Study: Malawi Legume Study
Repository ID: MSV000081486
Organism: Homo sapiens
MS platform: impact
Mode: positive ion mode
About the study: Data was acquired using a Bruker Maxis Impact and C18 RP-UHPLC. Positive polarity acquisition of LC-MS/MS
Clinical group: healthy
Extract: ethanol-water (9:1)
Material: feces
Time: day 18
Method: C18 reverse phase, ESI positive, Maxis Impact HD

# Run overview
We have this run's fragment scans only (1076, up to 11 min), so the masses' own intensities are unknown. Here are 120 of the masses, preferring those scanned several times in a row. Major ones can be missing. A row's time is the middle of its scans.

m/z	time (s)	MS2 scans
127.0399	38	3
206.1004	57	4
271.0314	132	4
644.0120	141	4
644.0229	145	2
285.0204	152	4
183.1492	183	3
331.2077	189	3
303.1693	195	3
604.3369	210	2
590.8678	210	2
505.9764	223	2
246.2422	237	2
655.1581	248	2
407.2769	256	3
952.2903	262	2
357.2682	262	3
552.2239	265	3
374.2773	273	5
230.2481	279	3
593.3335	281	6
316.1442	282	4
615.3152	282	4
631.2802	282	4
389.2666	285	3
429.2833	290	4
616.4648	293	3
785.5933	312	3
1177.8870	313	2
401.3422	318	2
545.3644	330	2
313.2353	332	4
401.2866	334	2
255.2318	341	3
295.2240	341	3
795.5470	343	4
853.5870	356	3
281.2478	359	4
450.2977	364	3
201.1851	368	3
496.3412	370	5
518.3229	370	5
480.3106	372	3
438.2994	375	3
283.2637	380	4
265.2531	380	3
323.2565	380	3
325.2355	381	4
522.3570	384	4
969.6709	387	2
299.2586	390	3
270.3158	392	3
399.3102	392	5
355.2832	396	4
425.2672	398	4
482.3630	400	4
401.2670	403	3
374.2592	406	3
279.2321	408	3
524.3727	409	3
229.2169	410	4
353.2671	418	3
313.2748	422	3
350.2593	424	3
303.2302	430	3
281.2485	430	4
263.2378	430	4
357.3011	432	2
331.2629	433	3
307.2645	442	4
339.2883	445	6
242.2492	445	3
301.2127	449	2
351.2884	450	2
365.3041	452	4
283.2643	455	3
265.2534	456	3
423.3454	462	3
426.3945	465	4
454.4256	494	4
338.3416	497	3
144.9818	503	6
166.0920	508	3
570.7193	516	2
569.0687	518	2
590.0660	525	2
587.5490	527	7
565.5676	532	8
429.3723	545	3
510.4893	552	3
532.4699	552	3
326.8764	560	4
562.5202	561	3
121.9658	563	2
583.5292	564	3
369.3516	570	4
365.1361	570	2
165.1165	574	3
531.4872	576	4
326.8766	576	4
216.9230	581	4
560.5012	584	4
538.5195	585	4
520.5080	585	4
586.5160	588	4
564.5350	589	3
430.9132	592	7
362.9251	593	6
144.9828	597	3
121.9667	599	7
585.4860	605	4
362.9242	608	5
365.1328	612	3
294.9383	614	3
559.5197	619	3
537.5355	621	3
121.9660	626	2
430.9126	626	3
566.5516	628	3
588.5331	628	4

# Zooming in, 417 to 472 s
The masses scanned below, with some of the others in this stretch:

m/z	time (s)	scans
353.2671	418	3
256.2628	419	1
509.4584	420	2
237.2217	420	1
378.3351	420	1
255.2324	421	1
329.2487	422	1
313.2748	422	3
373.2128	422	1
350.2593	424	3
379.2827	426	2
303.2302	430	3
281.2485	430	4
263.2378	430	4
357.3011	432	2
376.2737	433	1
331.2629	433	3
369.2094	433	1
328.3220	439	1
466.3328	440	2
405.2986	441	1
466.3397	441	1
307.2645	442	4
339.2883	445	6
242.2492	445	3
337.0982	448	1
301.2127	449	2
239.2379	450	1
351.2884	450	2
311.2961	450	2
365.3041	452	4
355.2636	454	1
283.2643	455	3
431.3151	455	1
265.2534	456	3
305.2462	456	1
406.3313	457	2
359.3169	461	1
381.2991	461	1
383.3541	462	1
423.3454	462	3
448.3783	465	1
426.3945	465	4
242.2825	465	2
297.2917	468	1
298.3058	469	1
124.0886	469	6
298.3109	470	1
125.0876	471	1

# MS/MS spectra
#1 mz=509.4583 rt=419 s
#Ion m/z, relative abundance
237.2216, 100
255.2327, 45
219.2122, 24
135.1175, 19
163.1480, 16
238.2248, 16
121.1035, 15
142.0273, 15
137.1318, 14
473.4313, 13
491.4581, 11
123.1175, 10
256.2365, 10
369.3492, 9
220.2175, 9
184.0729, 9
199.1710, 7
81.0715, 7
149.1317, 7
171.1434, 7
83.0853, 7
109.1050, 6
The ion is C32H61O4+. Estimated probability 1.00.
Peak formulas, by exact mass:
  m/z 83.0853 C6H11+
  m/z 123.1175 C9H15+
  m/z 135.1175 C10H15+
  m/z 137.1318 C10H17+
  m/z 163.1480 C12H19+
  m/z 199.1710 C12H23O2+
  m/z 219.2122 C16H27+
  m/z 237.2216 C16H29O+
  m/z 255.2327 C16H31O2+

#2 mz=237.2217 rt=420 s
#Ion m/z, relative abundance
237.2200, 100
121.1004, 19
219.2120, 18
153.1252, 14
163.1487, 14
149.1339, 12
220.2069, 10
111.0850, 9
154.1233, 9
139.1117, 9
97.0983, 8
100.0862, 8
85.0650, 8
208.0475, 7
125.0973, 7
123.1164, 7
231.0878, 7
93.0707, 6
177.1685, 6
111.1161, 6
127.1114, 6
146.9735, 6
The ion is C16H29O+. Estimated probability 1.00.
Peak formulas, by exact mass:
  m/z 85.0650 C5H9O+
  m/z 93.0707 C7H9+
  m/z 111.1161 C8H15+
  m/z 121.1004 C9H13+
  m/z 123.1164 C9H15+
  m/z 125.0973 C8H13O+
  m/z 127.1114 C8H15O+
  m/z 139.1117 C9H15O+ (C7H14 lost)
  m/z 149.1339 C11H17+ (C5H12O lost)
  m/z 163.1487 C12H19+ (C4H10O lost)
  m/z 219.2120 C16H27+ (H2O lost)
  m/z 237.2200 C16H29O+ precursor
Candidates for C16H28O [M+H]+, with the chance of each:
  0.11 Ambroxide, CC1(C)CCCC2(C)C1CCC1(C)OCCC12
  0.89 not listed

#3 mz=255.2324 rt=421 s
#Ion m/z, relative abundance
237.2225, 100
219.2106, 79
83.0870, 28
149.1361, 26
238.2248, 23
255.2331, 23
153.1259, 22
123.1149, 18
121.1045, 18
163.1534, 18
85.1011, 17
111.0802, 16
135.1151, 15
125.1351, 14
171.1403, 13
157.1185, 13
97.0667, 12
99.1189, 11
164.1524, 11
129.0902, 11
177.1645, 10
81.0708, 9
The ion is C16H31O2+. Estimated probability 1.00.
Peak formulas, by exact mass:
  m/z 81.0708 C6H9+
  m/z 83.0870 C6H11+
  m/z 85.1011 C6H13+
  m/z 111.0802 C7H11O+
  m/z 129.0902 C7H13O2+
  m/z 177.1645 C13H21+
  m/z 219.2106 C16H27+ (2 H2O lost)
  m/z 237.2225 C16H29O+ (H2O lost)
  m/z 255.2331 C16H31O2+ precursor

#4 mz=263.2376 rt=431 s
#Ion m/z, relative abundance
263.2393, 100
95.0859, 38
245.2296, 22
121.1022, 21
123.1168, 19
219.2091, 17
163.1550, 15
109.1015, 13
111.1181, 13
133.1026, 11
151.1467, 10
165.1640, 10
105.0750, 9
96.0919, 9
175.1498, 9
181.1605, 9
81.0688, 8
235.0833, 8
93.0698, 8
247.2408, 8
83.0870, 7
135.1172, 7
The ion is C18H31O+. Estimated probability 1.00. Likely class: Fatty Acyls.
Peak formulas, by exact mass:
  m/z 83.0870 C6H11+
  m/z 93.0698 C7H9+
  m/z 95.0859 C7H11+
  m/z 109.1015 C8H13+
  m/z 111.1181 C8H15+
  m/z 121.1022 C9H13+
  m/z 123.1168 C9H15+
  m/z 133.1026 C10H13+
  m/z 135.1172 C10H15+
  m/z 165.1640 C12H21+ (C6H10O lost)
  m/z 175.1498 C13H19+ (C5H12O lost)
  m/z 181.1605 C12H21O+ (C6H10 lost)
  m/z 263.2393 C18H31O+ precursor

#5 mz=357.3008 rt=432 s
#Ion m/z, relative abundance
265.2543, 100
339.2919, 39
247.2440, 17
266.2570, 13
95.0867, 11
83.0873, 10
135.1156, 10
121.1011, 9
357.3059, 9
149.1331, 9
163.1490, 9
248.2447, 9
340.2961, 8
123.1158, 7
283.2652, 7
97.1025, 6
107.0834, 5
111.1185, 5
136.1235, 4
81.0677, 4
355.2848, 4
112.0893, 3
C21H40O4, [M+H]+: MG 18:1 or an isomer (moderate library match). Belongs to monoacylglycerol.
Peak formulas, by exact mass:
  m/z 95.0867 C7H11+
  m/z 97.1025 C7H13+
  m/z 121.1011 C9H13+
  m/z 149.1331 C11H17+
  m/z 163.1490 C12H19+
  m/z 247.2440 C18H31+
  m/z 265.2543 C18H33O+ (C3H8O3 lost)
  m/z 283.2652 C18H35O2+ (C3H6O2 lost)
  m/z 339.2919 C21H39O3+ (H2O lost)

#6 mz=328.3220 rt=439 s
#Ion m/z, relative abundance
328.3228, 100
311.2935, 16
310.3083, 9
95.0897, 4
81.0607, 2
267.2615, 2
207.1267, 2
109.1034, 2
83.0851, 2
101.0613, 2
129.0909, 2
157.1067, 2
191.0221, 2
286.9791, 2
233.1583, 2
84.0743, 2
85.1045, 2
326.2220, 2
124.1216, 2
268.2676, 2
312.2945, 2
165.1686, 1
The ion is C20H42NO2+.

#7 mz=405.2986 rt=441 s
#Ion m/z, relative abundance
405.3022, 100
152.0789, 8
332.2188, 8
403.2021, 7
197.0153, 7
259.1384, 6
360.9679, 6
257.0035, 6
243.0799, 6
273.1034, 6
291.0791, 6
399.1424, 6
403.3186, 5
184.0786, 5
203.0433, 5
The ion is C23H42NaO4+. This ion alone may not settle the call.

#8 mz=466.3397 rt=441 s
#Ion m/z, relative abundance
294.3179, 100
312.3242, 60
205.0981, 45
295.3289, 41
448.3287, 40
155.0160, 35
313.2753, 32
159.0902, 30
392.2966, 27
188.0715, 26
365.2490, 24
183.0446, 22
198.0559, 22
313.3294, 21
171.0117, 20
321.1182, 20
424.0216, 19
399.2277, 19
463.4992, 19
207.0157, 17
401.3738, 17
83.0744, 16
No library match. No confident formula. Losses from the precursor: H2O to 448.3287.

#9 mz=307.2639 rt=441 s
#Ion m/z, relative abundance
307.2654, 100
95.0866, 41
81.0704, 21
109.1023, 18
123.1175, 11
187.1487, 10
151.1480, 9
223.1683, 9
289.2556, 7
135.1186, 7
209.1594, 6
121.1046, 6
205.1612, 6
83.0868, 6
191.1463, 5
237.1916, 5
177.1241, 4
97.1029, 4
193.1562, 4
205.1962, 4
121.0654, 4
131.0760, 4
Ion C20H35O2+, likely [M+H]+ of C20H34O2; structure open. Estimated probability 0.78.
Peak formulas, by exact mass:
  m/z 81.0704 C6H9+
  m/z 83.0868 C6H11+
  m/z 95.0866 C7H11+
  m/z 109.1023 C8H13+
  m/z 121.0654 C8H9O+
  m/z 123.1175 C9H15+
  m/z 151.1480 C11H19+
  m/z 205.1962 C15H25+
  m/z 223.1683 C14H23O2+ (C6H12 lost)
  m/z 289.2556 C20H33O+ (H2O lost)
  m/z 307.2654 C20H35O2+ precursor

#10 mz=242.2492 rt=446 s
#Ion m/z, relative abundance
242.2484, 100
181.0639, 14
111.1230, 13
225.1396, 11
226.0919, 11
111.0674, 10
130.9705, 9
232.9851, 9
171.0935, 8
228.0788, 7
Best ion formula, uncertain: C15H32NO+. A better scan would help confirm this.

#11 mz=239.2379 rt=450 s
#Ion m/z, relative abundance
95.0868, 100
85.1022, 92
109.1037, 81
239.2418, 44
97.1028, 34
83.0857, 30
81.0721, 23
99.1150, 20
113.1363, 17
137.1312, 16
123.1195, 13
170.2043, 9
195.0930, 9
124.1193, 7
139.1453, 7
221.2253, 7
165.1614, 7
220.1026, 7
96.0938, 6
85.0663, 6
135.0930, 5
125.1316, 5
Ion C16H31O+, likely [M+H-H2O]+ of C16H32O2; structure open. Estimated probability 0.84. Likely class: Fatty Acyls. A better scan would help confirm this.
Peak formulas, by exact mass:
  m/z 83.0857 C6H11+
  m/z 85.0663 C5H9O+
  m/z 85.1022 C6H13+
  m/z 95.0868 C7H11+
  m/z 125.1316 C9H17+
Candidates for C16H32O2 [M+H-H2O]+, with the chance of each:
  0.42 Palmitic acid, CCCCCCCCCCCCCCCC(=O)O
  0.03 2,3-dimethyltetradecanoic acid, CCCCCCCCCCCC(C)C(C)C(=O)O
  0.55 not listed

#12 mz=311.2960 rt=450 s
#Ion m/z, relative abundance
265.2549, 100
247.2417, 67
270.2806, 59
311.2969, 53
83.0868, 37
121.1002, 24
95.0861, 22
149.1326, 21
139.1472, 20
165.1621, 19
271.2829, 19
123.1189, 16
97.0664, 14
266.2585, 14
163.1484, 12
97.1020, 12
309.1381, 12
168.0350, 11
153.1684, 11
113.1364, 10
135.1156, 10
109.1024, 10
Ion C20H39O2+, likely [M+H]+ of C20H38O2; structure open. A better scan would help confirm this. Estimated probability 0.86.
Peak formulas, by exact mass:
  m/z 83.0868 C6H11+
  m/z 95.0861 C7H11+
  m/z 97.1020 C7H13+
  m/z 109.1024 C8H13+
  m/z 149.1326 C11H17+
  m/z 163.1484 C12H19+
  m/z 247.2417 C18H31+
  m/z 265.2549 C18H33O+ (C2H6O lost)
  m/z 311.2969 C20H39O2+ precursor

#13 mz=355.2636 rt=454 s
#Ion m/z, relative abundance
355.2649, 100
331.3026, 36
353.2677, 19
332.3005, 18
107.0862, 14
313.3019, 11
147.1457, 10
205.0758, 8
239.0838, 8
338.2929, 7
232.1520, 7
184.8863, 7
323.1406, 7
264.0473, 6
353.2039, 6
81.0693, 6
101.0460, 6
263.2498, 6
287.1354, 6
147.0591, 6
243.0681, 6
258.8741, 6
Best ion formula, uncertain: C22H36NaO2+. This ion alone may not settle the call.

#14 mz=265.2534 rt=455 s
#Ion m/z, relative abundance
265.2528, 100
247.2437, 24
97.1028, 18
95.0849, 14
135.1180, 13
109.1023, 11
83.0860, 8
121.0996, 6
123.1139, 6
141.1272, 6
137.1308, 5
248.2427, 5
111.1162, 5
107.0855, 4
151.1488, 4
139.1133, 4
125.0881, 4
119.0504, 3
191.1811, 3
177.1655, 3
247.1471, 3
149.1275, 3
The ion is C18H33O+. Estimated probability 1.00. Likely class: Fatty Acyls.
Peak formulas, by exact mass:
  m/z 83.0860 C6H11+
  m/z 95.0849 C7H11+
  m/z 107.0855 C8H11+
  m/z 109.1023 C8H13+
  m/z 111.1162 C8H15+
  m/z 135.1180 C10H15+
  m/z 139.1133 C9H15O+
  m/z 141.1272 C9H17O+
  m/z 151.1488 C11H19+
  m/z 177.1655 C13H21+ (C5H12O lost)
  m/z 191.1811 C14H23+ (C4H10O lost)
  m/z 247.2437 C18H31+ (H2O lost)
  m/z 265.2528 C18H33O+ precursor

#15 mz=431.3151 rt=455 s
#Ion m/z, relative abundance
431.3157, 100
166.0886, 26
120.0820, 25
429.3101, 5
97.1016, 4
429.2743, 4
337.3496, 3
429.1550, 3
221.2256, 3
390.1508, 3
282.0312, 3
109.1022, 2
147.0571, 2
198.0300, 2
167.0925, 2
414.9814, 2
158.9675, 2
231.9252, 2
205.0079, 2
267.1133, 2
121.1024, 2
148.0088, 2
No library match. No confident formula. Low-mass fragments fit 121.1024 C9H13+, 120.0820 C8H10N+, 109.1022 C8H13+, 97.1016 C7H13+. Possible markers: 120.0820 (phenylalanine immonium).

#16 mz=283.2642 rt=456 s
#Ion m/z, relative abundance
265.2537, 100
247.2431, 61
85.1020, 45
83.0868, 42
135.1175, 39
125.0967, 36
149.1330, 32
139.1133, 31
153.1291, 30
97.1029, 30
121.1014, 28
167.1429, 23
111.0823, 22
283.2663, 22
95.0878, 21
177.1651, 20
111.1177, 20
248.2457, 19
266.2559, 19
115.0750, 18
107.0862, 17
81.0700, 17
The ion is C18H35O2+. Estimated probability 1.00.
Peak formulas, by exact mass:
  m/z 81.0700 C6H9+
  m/z 83.0868 C6H11+
  m/z 85.1020 C6H13+
  m/z 107.0862 C8H11+
  m/z 111.1177 C8H15+
  m/z 115.0750 C6H11O2+
  m/z 121.1014 C9H13+
  m/z 125.0967 C8H13O+
  m/z 135.1175 C10H15+
  m/z 139.1133 C9H15O+
  m/z 149.1330 C11H17+
  m/z 153.1291 C10H17O+
  m/z 167.1429 C11H19O+
  m/z 247.2431 C18H31+ (2 H2O lost)
  m/z 265.2537 C18H33O+ (H2O lost)
  m/z 283.2663 C18H35O2+ precursor

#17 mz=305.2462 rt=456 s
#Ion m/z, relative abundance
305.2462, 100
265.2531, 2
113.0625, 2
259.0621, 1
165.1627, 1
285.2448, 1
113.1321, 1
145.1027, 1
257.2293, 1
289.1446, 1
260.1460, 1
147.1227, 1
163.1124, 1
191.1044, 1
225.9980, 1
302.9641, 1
Best ion formula, uncertain: C20H33O2+. A better scan would help confirm this.

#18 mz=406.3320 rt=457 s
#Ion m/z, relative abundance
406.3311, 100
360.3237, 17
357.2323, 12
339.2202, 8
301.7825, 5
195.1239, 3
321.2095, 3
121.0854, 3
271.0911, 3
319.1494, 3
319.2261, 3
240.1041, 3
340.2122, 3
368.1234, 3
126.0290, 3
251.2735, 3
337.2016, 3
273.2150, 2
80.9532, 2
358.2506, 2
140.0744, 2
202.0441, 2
The ion is C25H44NO3+.

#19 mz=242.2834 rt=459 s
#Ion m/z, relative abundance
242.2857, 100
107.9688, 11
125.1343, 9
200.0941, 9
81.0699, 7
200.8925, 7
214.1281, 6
Best ion formula, uncertain: C16H36N+. A better scan would help confirm this.

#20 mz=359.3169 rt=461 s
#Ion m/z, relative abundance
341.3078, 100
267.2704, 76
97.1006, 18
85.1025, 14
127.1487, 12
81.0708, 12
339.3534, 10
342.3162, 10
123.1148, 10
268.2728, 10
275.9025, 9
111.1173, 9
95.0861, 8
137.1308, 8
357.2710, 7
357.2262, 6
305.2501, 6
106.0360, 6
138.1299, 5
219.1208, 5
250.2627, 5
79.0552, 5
A weak lead: MG 18:0, C21H42O4, [M+H]+. Estimated probability 0.56.
Peak formulas, by exact mass:
  m/z 79.0552 C6H7+
  m/z 81.0708 C6H9+
  m/z 85.1025 C6H13+
  m/z 95.0861 C7H11+
  m/z 97.1006 C7H13+
  m/z 111.1173 C8H15+
  m/z 127.1487 C9H19+
  m/z 267.2704 C18H35O+ (C3H8O3 lost)
  m/z 341.3078 C21H41O3+ (H2O lost)

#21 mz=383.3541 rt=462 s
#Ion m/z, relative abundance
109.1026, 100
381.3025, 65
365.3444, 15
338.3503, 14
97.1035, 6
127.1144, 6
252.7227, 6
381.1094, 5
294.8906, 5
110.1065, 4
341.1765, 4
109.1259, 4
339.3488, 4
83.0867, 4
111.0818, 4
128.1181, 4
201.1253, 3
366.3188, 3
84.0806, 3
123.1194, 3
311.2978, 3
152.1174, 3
The ion is C24H47O3+. A better scan would help confirm this. Estimated probability 0.94.
Peak formulas, by exact mass:
  m/z 109.1026 C8H13+
  m/z 365.3444 C24H45O2+ (H2O lost)

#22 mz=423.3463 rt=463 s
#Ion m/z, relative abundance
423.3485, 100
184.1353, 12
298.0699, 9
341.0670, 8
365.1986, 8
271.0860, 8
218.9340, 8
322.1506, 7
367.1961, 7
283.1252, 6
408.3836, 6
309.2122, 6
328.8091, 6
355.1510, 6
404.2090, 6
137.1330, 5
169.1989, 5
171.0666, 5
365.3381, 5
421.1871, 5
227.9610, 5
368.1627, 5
Best ion formula, uncertain: C24H48NaO4+. This ion alone may not settle the call.

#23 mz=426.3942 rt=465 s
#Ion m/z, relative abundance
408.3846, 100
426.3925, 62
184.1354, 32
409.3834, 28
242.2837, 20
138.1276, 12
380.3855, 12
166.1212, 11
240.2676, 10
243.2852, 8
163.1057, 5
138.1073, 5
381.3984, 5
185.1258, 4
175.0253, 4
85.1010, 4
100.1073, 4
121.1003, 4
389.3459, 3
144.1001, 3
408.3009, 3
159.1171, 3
The ion is C26H52NO3+. A better scan would help confirm this. Estimated probability 0.96.
Peak formulas, by exact mass:
  m/z 138.1276 C9H16N+
  m/z 240.2676 C16H34N+
  m/z 242.2837 C16H36N+
  m/z 408.3846 C26H50NO2+ (H2O lost)
  m/z 426.3925 C26H52NO3+ precursor

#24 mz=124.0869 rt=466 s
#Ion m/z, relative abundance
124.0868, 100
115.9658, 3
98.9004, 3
The ion is C6H10N3+. A better scan would help confirm this.

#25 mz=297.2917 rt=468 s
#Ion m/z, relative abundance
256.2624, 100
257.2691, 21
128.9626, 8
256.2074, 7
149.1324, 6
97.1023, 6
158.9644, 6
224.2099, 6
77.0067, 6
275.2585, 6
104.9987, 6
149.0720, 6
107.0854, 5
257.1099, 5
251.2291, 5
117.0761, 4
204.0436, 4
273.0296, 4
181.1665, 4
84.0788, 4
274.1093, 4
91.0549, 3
The ion is C18H37N2O+. A better scan would help confirm this. Estimated probability 0.92.
Peak formulas, by exact mass:
  m/z 97.1023 C7H13+
  m/z 107.0854 C8H11+
  m/z 149.1324 C11H17+
  m/z 256.2624 C16H34NO+ (C2H3N lost)

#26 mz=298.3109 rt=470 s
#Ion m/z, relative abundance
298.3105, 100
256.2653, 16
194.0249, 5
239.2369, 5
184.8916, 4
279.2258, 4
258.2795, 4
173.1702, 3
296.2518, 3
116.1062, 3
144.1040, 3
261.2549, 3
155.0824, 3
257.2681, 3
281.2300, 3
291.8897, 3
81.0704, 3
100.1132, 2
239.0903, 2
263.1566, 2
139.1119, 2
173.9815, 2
Ion C19H40NO+, likely [M+H]+ of C19H39NO; structure open.

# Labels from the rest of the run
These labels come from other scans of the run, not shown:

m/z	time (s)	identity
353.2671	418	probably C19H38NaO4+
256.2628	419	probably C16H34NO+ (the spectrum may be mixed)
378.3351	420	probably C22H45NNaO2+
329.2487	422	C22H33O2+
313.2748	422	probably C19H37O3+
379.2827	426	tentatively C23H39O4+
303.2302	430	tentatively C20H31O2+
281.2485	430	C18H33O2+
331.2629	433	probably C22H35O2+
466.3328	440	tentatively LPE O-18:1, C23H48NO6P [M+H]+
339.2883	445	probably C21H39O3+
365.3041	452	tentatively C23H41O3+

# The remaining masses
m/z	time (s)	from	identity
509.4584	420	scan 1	C32H61O4+
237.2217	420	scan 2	C16H29O+
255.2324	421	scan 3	C16H31O2+
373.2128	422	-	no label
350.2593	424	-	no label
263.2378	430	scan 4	C18H31O+
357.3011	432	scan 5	tentatively MG 18:1 or an isomer, C21H40O4 [M+H]+
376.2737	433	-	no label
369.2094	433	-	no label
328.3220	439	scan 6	probably C20H42NO2+
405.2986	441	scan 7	probably C23H42NaO4+
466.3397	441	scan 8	no label
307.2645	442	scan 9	probably C20H34O2 [M+H]+
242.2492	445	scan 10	tentatively C15H32NO+
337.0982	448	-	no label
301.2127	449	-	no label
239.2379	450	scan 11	probably C16H32O2 [M+H-H2O]+
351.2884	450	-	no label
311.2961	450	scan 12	probably C20H38O2 [M+H]+
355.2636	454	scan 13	tentatively C22H36NaO2+
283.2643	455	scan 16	C18H35O2+
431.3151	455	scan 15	no label
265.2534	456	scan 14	C18H33O+
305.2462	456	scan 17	tentatively C20H33O2+
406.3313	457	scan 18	probably C25H44NO3+
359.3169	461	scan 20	tentatively MG 18:0, C21H42O4 [M+H]+
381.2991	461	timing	probably [M+Na]+ of the molecule that gives 359.3169 (tentatively MG 18:0)
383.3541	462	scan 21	probably C24H47O3+
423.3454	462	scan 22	tentatively C24H48NaO4+
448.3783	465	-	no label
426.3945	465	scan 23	probably C26H52NO3+
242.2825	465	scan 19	tentatively C16H36N+
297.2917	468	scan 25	probably C18H37N2O+
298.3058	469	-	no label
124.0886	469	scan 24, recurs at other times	probably C6H10N3+ (perhaps background, or a peak's tail)
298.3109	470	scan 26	probably C19H39NO [M+H]+
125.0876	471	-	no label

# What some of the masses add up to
- At 461 s, 2 masses probably come from one molecule, tentatively MG 18:0 (C21H42O4): 359.3169 [M+H]+ and 381.2991 [M+Na]+.